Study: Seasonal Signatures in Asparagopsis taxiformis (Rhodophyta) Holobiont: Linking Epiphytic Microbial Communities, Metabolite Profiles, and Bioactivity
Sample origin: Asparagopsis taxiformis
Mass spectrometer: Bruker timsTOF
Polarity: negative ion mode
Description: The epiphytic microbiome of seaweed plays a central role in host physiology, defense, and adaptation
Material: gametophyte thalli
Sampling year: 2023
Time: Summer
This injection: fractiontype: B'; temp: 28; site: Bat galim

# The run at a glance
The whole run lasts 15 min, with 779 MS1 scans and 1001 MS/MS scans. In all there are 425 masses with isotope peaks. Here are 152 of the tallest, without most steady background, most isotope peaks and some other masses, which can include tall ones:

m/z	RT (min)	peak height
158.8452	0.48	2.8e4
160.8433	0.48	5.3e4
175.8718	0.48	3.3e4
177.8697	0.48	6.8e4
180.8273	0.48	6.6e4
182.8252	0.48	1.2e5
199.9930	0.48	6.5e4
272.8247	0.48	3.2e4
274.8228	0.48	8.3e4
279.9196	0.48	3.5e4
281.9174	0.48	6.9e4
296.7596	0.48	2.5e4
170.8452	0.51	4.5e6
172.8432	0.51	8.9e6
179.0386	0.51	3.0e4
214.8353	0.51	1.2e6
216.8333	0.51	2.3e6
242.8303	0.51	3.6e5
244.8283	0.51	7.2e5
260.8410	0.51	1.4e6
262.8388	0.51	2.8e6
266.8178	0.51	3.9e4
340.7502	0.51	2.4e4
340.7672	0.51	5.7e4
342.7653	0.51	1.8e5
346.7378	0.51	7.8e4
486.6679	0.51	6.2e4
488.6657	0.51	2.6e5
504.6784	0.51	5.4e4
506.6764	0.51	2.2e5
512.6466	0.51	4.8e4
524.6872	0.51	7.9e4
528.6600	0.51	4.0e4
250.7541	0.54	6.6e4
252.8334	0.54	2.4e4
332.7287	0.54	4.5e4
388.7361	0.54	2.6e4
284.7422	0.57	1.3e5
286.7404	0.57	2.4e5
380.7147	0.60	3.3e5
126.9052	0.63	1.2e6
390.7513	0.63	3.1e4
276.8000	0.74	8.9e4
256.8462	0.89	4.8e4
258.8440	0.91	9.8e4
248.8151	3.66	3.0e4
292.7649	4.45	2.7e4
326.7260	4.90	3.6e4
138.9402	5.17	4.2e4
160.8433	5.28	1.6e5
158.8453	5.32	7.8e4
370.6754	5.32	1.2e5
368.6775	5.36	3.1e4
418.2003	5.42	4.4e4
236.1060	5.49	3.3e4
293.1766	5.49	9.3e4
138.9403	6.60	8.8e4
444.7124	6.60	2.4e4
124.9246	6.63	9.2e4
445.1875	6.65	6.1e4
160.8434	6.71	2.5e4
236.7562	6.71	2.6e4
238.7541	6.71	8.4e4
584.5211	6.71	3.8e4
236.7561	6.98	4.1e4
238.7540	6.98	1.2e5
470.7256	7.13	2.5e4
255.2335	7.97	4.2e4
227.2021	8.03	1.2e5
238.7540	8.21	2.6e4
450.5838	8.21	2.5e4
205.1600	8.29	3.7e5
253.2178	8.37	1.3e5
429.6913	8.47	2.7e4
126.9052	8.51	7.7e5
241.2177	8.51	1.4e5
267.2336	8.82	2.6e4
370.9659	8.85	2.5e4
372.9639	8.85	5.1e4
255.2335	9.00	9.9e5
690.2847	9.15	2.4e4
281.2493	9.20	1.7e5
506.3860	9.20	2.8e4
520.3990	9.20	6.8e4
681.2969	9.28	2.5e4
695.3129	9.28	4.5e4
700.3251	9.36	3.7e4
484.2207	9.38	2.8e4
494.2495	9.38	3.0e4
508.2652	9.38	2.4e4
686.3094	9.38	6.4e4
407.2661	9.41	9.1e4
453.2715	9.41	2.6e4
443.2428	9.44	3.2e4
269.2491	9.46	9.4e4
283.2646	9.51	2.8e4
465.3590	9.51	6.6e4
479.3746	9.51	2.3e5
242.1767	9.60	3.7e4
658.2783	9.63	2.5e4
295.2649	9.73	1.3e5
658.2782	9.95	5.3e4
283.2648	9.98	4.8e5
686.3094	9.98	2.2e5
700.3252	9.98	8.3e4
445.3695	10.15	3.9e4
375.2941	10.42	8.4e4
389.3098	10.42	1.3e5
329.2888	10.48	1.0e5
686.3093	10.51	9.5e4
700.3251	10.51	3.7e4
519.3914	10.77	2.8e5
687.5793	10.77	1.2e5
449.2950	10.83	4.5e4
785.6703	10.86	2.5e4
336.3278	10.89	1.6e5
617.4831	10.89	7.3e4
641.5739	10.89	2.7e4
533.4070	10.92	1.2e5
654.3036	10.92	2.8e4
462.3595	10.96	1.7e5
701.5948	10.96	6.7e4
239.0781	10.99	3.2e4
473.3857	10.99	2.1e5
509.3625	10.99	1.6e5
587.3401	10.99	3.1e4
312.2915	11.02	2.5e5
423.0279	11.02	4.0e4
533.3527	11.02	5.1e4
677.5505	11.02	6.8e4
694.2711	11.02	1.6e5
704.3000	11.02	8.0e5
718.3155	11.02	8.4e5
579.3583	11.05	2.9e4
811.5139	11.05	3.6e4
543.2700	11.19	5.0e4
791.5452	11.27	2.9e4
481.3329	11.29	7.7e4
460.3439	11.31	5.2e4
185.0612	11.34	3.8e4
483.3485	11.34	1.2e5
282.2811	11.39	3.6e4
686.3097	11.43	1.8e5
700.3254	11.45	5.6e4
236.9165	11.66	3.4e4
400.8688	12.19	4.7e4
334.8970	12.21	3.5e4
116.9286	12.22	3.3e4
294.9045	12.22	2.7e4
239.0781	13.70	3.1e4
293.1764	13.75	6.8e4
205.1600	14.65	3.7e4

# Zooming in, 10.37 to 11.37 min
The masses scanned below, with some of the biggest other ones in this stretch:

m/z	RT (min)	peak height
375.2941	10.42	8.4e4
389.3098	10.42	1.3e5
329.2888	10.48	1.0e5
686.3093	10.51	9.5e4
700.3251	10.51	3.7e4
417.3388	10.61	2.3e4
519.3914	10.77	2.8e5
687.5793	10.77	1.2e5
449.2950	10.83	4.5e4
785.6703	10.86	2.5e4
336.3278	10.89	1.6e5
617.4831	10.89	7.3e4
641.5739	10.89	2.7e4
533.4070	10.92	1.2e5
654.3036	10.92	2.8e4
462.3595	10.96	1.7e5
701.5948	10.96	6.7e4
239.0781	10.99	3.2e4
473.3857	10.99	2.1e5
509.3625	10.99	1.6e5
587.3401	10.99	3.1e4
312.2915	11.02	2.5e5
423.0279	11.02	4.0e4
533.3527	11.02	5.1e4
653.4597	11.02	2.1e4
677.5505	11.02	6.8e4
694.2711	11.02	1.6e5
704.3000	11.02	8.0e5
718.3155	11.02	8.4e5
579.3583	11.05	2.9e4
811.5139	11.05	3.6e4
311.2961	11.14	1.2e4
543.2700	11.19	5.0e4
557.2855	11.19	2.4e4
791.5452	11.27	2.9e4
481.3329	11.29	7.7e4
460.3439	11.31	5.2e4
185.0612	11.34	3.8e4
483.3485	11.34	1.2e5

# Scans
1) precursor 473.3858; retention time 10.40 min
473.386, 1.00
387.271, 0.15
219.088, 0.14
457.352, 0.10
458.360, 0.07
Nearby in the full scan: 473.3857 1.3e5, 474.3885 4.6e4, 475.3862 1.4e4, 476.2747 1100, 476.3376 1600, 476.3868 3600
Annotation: Tentative composition C27H53O6-. This scan alone may not settle the call.
Peaks:
  219.088: C9H15O6-
  457.352: C26H49O6-
  473.386: C27H53O6- precursor

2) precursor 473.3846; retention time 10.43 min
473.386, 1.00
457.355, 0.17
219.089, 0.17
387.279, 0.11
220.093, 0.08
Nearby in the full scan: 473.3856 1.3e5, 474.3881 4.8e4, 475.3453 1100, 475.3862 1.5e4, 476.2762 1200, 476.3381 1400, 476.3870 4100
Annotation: Tentative composition C27H53O6-. This scan alone may not settle the call.

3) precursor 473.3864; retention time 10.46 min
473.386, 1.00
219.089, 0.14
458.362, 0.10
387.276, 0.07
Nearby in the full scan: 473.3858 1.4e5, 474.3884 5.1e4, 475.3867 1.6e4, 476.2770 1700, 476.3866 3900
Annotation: Tentative composition C27H53O6-. This scan alone may not settle the call.
Peaks:
  387.276: C21H39O6-
  473.386: C27H53O6- precursor

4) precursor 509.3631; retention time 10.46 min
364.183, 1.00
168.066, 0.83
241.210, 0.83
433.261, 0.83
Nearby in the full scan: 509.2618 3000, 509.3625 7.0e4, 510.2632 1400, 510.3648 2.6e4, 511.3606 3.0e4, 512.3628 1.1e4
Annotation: Tentative composition C33H49O4-. This scan alone may not settle the call. Much of the strong signal is not assigned to this ion.

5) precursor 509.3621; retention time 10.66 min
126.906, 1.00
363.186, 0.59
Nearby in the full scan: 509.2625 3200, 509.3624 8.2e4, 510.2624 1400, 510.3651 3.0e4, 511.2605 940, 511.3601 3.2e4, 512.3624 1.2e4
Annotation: Tentative composition C33H49O4-. This scan alone may not settle the call. Much of the strong signal is not assigned to this ion.

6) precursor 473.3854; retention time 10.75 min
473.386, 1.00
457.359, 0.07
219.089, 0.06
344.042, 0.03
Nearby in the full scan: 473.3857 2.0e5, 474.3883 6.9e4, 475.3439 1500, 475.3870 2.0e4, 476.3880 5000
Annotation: The ion is C27H53O6-. This scan alone may not settle the call.

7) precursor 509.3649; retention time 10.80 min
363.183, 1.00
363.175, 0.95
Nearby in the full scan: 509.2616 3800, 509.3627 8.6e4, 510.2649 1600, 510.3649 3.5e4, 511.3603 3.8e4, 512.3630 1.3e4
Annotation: Tentative composition C33H49O4-. This scan alone may not settle the call. Much of the strong signal is not assigned to this ion.

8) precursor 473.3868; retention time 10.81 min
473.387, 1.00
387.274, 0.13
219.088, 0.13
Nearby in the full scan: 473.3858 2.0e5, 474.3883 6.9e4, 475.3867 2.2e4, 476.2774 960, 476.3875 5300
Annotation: The ion is C27H53O6-. This scan alone may not settle the call.
Peaks:
  219.088: C9H15O6-
  387.274: C21H39O6-
  473.387: C27H53O6- precursor

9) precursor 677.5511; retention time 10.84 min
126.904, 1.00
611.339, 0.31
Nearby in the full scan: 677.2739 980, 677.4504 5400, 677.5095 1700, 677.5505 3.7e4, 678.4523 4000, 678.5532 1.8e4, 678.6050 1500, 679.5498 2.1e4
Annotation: Reads as inorganic or metal-containing ion.

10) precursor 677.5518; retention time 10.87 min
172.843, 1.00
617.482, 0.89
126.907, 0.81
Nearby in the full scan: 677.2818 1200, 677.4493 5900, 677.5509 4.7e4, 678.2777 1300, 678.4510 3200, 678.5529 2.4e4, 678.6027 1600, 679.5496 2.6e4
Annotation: Reads as inorganic or metal-containing ion. This scan alone may not settle the call.

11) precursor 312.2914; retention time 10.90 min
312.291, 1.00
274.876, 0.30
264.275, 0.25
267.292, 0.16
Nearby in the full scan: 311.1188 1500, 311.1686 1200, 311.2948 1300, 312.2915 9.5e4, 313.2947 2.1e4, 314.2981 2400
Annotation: Tentative composition C19H38NO2-.

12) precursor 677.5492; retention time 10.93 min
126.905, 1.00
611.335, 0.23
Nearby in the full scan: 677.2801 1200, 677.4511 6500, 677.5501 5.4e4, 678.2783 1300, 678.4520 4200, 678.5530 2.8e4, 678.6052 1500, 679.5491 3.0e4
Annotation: Reads as inorganic or metal-containing ion.

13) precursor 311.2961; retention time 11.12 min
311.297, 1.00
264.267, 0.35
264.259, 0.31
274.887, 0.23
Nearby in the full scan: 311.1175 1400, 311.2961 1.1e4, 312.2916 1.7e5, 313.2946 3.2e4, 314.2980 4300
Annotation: The ion is C20H39O2-.

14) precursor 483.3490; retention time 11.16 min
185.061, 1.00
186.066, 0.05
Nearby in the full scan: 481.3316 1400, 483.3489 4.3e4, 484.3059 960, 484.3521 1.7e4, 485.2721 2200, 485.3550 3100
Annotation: Ion C31H47O4-, likely [M-H]- of C31H48O4; structure open. Class: Prenol lipids. This scan alone may not settle the call.
Peaks:
  185.061: C12H9O2-

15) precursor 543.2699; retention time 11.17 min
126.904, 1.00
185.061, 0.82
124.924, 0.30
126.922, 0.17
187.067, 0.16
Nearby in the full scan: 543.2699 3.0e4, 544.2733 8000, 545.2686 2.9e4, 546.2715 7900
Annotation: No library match. Tentative formulas, best first: C28H48BrO5- 0.09.

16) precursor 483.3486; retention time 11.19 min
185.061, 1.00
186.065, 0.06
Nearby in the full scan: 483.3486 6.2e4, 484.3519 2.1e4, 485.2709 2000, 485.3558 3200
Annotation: Ion C31H47O4-, likely [M-H]- of C31H48O4; structure open. Class: Prenol lipids. This scan alone may not settle the call.
Peaks:
  185.061: C12H9O2-

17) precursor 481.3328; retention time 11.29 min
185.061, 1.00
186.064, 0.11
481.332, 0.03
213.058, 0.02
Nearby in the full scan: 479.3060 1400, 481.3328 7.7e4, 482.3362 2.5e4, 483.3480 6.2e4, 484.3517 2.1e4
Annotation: Ion C31H45O4-, likely [M-H]- of C31H46O4; structure open.
Peaks:
  185.061: C12H9O2-
  481.332: C31H45O4- precursor

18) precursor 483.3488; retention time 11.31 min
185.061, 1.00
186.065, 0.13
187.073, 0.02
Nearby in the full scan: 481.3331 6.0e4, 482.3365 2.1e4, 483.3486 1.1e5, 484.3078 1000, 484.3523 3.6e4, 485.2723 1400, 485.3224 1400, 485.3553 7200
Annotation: The ion is C31H47O4-. This scan alone may not settle the call.
Peaks:
  185.061: C12H9O2-

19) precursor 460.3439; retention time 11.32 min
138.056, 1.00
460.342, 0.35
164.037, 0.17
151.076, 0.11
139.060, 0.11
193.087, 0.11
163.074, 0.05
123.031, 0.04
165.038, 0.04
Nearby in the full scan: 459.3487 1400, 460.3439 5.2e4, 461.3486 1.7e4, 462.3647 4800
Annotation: Tentative composition C28H46NO4-.
Chance of each structure for C28H47NO4 [M-H]-:
  CC(=CCOC(=O)CCC1=C(C)C(O)=NC1=O)CCCC(C)CCCC(C)CCCC(C)C 0.45
  other 0.55
Peaks:
  138.056: C7H8NO2-
  151.076: C9H11O2-
  193.087: C11H13O3-
  460.342: C28H46NO4- precursor

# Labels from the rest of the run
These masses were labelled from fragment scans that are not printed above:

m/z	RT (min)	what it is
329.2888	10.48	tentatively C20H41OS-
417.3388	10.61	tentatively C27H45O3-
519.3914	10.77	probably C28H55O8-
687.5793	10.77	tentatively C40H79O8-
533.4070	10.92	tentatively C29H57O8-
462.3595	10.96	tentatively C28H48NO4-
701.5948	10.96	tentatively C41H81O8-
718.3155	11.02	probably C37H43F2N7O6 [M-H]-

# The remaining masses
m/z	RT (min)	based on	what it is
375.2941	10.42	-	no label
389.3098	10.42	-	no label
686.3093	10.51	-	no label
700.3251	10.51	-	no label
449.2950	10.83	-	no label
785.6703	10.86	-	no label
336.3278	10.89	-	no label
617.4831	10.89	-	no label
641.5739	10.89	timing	probably [M-H]- of the molecule that gives 701.5948 (tentatively C39H78O6)
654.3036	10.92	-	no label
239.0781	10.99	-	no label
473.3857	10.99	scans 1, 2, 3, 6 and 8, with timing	probably [M-H]- of the molecule that gives 533.4070 (tentatively C27H54O6)
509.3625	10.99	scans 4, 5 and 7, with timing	tentatively C33H49O4- (the spectrum may be mixed), though it may just be [M+Cl]- of the molecule that gives 533.4070 (tentatively C27H54O6)
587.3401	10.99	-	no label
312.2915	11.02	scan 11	tentatively C19H38NO2-
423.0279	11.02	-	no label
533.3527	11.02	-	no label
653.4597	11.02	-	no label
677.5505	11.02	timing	probably [M+Cl]- of the molecule that gives 701.5948 (tentatively C39H78O6)
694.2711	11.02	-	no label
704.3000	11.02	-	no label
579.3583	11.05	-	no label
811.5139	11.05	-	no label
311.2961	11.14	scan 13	probably C20H39O2-
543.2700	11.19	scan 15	no label
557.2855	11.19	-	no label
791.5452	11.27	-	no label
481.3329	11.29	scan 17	probably C31H46O4 [M-H]-
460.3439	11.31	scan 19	tentatively C28H46NO4-
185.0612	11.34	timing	probably an in-source fragment of the molecule that gives 483.3485 (C31H48O4)
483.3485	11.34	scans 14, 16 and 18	probably C31H48O4 [M-H]-

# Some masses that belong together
- At 10.92 min, 2 masses probably come from one molecule, C27H54O6: 533.4070 [M+CH3COO]- and 473.3857 [M-H]-.
- At 10.96 min, 3 masses probably come from one molecule, C39H78O6: 701.5948 [M+CH3COO]-, 641.5739 [M-H]- and 677.5505 [M+Cl]-.
- At 11.34 min, 2 masses probably come from one molecule, C31H48O4: 483.3485 [M-H]- and 185.0612 fragment.